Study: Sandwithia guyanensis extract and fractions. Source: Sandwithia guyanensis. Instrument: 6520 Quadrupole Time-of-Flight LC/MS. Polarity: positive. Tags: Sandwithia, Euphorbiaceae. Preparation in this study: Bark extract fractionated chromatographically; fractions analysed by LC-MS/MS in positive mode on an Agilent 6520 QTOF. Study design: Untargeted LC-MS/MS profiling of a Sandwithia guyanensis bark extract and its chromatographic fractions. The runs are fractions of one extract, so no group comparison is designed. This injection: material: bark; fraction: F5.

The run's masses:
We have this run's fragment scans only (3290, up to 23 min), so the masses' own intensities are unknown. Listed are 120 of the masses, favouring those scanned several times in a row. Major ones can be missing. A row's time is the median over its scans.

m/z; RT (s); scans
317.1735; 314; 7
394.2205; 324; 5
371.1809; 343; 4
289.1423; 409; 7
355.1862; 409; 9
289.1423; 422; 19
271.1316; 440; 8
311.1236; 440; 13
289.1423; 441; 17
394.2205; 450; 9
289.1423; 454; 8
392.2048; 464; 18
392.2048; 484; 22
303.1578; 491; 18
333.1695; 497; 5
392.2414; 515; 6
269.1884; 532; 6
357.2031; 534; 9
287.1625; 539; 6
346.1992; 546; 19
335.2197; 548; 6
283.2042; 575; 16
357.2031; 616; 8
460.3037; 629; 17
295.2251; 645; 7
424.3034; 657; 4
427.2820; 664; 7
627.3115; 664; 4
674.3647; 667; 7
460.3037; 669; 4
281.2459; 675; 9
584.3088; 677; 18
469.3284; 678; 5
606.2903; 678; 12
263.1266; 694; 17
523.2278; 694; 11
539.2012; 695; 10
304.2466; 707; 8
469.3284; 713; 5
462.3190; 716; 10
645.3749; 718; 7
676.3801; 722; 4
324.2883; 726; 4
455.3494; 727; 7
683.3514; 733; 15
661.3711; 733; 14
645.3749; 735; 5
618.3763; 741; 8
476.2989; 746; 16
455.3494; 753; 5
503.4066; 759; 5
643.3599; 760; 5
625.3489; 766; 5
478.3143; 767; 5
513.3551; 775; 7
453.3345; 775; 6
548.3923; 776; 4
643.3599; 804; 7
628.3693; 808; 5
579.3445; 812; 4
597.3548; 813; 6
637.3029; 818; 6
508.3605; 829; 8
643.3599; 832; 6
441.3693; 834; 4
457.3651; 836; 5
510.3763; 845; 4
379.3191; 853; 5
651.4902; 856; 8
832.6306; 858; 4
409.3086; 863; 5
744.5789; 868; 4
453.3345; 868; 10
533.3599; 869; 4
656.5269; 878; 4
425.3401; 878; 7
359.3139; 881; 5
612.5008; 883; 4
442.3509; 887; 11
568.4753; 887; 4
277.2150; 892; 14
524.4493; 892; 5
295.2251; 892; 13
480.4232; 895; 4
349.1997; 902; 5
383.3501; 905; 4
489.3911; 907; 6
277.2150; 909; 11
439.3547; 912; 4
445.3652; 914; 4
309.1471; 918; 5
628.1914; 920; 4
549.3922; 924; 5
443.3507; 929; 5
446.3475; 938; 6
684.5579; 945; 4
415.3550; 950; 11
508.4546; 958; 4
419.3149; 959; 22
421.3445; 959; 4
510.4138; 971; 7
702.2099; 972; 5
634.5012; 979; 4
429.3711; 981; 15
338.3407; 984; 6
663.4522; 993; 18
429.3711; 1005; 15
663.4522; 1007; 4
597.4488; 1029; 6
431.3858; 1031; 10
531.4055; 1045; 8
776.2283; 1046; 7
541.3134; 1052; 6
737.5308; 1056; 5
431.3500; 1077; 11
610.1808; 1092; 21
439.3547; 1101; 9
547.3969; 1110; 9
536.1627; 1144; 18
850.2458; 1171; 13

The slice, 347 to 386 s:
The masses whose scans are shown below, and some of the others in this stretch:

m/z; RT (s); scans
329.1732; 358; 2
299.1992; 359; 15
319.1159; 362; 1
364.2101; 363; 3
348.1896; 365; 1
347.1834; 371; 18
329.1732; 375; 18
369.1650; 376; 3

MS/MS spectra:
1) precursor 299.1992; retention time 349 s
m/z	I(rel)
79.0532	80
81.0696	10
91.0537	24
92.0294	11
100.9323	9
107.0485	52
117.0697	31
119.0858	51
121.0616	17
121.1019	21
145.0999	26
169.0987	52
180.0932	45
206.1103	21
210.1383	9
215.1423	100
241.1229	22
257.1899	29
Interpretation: The ion is C20H27O2+.
Candidates, with the chance of each:
Norethindrone, C#CC1(O)CCC2C3CCC4=CC(=O)CCC4C3CCC21C as [M+H]+ 0.10
15-deoxy-PGJ2, CCCCCC=CC=C1C(=O)C=CC1CC=CCCCC(=O)O as [M+H-H2O]+ 0.04
other 0.86
Peak formulas, by exact mass:
m/z 257.1899 C18H25O+ (C2H2O lost)
m/z 241.1229 C16H17O2+ (C4H10 lost)
m/z 215.1423 C15H19O+ (C5H8O lost)
m/z 180.0932 C14H12+•
m/z 119.0858 C9H11+
m/z 117.0697 C9H9+
m/z 107.0485 C7H7O+
m/z 91.0537 C7H7+
m/z 81.0696 C6H9+

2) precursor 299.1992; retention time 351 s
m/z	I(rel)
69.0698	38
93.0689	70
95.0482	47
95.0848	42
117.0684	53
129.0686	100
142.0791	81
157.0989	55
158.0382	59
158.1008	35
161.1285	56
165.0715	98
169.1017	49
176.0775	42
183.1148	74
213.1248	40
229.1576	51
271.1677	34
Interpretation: Tentative composition C20H27O2+. Some main peaks are unassigned, so the spectrum may be mixed.

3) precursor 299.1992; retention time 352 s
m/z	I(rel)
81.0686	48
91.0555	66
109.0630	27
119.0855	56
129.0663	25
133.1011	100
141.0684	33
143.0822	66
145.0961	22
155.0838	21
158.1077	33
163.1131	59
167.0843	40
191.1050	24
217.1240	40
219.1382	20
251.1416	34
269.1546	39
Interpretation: Tentative composition C20H27O2+.

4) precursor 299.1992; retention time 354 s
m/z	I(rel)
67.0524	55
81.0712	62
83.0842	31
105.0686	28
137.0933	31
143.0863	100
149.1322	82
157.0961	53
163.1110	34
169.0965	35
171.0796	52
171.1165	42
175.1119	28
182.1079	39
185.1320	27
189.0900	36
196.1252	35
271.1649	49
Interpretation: The ion is C20H27O2+.

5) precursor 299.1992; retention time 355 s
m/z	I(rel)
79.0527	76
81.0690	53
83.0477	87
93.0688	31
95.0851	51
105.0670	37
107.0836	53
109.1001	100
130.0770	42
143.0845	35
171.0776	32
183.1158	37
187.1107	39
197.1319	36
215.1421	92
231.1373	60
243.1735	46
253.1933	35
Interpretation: Tentative composition C20H27O2+.

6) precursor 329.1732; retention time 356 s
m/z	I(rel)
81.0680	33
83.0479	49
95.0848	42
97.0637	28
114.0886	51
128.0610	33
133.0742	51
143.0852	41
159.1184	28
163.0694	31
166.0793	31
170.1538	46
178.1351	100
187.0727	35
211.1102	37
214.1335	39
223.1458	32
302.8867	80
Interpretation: Tentative composition C20H25O4+.

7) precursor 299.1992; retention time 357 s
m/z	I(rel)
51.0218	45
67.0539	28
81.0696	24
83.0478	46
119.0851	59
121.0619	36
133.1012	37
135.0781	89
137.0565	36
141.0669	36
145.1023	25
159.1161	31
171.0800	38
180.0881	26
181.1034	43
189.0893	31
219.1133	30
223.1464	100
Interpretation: Tentative composition C20H27O2+.

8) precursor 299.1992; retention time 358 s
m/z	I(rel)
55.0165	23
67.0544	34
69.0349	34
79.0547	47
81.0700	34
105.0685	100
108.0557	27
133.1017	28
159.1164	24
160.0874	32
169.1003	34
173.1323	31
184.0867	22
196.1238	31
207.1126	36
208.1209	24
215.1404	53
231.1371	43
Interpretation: Tentative composition C20H27O2+.

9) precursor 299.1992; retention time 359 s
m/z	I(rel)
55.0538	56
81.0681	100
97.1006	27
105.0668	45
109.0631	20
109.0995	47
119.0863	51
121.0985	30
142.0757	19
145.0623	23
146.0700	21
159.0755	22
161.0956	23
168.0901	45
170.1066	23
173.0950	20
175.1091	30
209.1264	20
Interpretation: The ion is C20H27O2+. Some main peaks are unassigned, so the spectrum may be mixed.

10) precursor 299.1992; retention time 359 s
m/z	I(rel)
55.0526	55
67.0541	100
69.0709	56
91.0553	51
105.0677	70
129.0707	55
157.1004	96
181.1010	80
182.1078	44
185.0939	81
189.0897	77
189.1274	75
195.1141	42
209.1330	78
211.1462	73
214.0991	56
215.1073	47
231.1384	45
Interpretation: The ion is C20H27O2+.

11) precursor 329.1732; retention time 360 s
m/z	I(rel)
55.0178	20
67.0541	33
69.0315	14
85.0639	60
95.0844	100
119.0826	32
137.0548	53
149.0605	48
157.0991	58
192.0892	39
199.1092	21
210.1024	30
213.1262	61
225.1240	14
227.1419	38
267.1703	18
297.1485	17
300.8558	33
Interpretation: Tentative composition C20H25O4+.

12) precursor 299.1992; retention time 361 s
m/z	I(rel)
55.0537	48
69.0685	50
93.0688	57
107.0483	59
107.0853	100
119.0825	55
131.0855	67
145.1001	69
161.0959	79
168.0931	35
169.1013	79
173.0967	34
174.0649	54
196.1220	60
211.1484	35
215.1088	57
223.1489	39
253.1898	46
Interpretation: The ion is C20H27O2+.

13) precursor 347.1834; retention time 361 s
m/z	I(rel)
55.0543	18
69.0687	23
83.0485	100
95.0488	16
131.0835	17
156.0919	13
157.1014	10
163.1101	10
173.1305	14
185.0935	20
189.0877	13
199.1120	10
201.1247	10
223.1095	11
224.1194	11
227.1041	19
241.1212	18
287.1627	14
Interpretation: Ion C20H27O5+, likely [M+H]+ of C20H26O5; structure open.

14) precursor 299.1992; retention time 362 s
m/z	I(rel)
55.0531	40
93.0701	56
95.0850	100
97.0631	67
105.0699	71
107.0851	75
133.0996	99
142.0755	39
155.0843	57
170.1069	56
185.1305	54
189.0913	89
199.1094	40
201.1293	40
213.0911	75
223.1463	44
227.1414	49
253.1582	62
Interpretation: The ion is C20H27O2+.

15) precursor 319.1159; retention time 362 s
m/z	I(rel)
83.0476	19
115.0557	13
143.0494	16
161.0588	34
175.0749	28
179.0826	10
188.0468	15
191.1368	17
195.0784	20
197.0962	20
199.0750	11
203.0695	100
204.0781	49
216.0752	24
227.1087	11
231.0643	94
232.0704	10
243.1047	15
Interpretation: The ion is C17H19O6+.
Peak formulas, by exact mass:
m/z 231.0643 C13H11O4+ (C4H8O2 lost)
m/z 204.0781 C12H12O3+•
m/z 203.0695 C12H11O3+
m/z 199.0750 C13H11O2+
m/z 197.0962 C14H13O+
m/z 188.0468 C11H8O3+•
m/z 175.0749 C11H11O2+
m/z 143.0494 C10H7O+

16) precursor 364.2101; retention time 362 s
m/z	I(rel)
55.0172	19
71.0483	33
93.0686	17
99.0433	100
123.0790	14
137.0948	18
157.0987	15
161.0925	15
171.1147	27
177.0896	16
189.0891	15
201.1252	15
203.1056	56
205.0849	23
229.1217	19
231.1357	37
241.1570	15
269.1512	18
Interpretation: The ion is C20H30NO5+. A better scan would help confirm this.

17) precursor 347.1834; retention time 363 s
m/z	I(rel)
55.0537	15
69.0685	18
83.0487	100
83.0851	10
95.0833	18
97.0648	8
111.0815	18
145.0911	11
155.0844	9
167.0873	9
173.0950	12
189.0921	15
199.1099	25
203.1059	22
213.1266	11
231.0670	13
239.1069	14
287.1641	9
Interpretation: Ion C20H27O5+, likely [M+H]+ of C20H26O5; structure open.
Peak formulas, by exact mass:
m/z 287.1641 C18H23O3+ (C2H4O2 lost)
m/z 213.1266 C15H17O+
m/z 203.1059 C13H15O2+
m/z 97.0648 C6H9O+
m/z 83.0851 C6H11+
m/z 83.0487 C5H7O+
m/z 55.0537 C4H7+

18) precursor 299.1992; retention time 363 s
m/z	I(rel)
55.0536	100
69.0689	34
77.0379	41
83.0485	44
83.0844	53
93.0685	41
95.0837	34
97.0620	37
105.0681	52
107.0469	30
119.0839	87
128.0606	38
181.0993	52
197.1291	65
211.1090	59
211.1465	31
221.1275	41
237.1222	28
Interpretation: The ion is C20H27O2+. Some main peaks are unassigned, so the spectrum may be mixed.

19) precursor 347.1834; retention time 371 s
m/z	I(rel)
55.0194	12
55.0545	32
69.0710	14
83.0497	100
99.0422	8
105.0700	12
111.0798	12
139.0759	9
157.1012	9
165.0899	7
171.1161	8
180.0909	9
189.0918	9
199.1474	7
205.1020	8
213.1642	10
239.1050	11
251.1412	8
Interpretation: The ion is C20H27O5+.
Peak formulas, by exact mass:
m/z 213.1642 C16H21+
m/z 199.1474 C15H19+
m/z 189.0918 C12H13O2+
m/z 171.1161 C13H15+
m/z 157.1012 C12H13+
m/z 139.0759 C8H11O2+
m/z 111.0798 C7H11O+
m/z 105.0700 C8H9+
m/z 83.0497 C5H7O+
m/z 55.0545 C4H7+

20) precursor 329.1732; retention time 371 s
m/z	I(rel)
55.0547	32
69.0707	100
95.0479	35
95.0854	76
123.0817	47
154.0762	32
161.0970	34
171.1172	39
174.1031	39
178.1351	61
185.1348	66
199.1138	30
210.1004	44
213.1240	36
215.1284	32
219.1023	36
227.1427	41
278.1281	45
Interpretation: The ion is C20H25O4+.
Peak formulas, by exact mass:
m/z 227.1427 C16H19O+
m/z 219.1023 C13H15O3+
m/z 215.1284 C11H19O4+
m/z 178.1351 C12H18O+•
m/z 174.1031 C12H14O+•
m/z 171.1172 C13H15+
m/z 161.0970 C11H13O+
m/z 95.0854 C7H11+
m/z 69.0707 C5H9+
m/z 55.0547 C4H7+

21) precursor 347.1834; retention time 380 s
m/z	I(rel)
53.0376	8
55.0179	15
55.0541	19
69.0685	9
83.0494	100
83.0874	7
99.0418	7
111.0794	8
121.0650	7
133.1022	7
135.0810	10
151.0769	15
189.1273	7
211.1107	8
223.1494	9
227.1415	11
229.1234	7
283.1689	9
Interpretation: Ion C20H27O5+, likely [M+H]+ of C20H26O5; structure open.
Peak formulas, by exact mass:
m/z 283.1689 C19H23O2+ (CH2O2 + H2O lost)
m/z 229.1234 C15H17O2+
m/z 189.1273 C13H17O+
m/z 135.0810 C9H11O+
m/z 133.1022 C10H13+
m/z 121.0650 C8H9O+
m/z 83.0494 C5H7O+
m/z 55.0541 C4H7+
m/z 55.0179 C3H3O+
m/z 53.0376 C4H5+

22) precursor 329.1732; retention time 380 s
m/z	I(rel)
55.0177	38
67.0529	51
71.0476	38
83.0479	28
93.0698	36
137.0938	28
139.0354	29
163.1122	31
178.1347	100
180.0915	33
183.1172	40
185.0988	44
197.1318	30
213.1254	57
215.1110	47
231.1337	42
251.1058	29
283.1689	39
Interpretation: The ion is C20H25O4+.

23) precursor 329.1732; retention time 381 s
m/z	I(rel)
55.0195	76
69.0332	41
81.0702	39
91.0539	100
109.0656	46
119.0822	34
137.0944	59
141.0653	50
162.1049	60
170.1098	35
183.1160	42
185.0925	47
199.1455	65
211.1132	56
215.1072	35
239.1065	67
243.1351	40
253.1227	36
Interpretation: The ion is C20H25O4+.

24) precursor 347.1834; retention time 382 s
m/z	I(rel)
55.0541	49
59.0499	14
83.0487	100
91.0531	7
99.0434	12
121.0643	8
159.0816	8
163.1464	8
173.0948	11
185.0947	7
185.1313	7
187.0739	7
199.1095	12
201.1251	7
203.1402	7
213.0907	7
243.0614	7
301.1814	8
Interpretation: Ion C20H27O5+, likely [M+H]+ of C20H26O5; structure open.
Candidates, with the chance of each:
Brevilin a, CC=C(C)C(=O)OC1C2C(CC(C)C3C=CC(=O)C31C)OC(=O)C2C as [M+H]+ 0.18
Senecioylplenolin, CC(C)=CC(=O)OC1C2C(CC(C)C3C=CC(=O)C31C)OC(=O)C2C as [M+H]+ 0.07
CC(C)=CC(=O)OC1C2C(CC(C)C3C(O)CC(=O)C13C)OC(=O)C2C as [M+H-H2O]+ 0.03
other 0.72
Peak formulas, by exact mass:
m/z 213.0907 C14H13O2+
m/z 121.0643 C8H9O+
m/z 99.0434 C5H7O2+
m/z 83.0487 C5H7O+
m/z 59.0499 C3H7O+
m/z 55.0541 C4H7+

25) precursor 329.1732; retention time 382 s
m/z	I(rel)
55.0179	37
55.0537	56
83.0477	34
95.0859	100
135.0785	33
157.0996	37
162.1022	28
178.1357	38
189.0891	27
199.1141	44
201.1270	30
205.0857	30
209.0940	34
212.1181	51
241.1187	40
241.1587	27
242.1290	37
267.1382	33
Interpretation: The ion is C20H25O4+.

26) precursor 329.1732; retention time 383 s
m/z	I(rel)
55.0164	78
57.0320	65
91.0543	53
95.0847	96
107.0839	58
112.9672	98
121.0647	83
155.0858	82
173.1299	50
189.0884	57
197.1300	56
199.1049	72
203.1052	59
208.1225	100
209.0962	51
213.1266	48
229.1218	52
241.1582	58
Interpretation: Tentative composition C20H25O4+. Some main peaks are unassigned, so the spectrum may be mixed.

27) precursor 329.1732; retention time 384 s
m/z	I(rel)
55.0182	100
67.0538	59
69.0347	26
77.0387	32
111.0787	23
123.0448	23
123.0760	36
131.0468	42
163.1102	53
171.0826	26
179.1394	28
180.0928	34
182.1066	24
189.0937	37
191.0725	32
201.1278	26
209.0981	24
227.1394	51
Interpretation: The ion is C20H25O4+.

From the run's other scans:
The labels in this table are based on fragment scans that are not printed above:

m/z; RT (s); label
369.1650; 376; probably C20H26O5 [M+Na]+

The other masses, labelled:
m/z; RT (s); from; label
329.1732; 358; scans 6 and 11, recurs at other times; tentatively C20H25O4+ (perhaps background, or a peak's tail)
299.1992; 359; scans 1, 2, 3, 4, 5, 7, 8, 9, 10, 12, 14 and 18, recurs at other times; C20H27O2+ (perhaps background, or a peak's tail)
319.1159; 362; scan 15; C17H19O6+
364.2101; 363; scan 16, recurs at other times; probably C20H30NO5+ (perhaps background, or a peak's tail)
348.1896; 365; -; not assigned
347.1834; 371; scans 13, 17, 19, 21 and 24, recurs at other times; probably C20H26O5 [M+H]+ (perhaps background, or a peak's tail)
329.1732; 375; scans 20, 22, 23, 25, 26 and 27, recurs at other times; C20H25O4+ (perhaps background, or a peak's tail)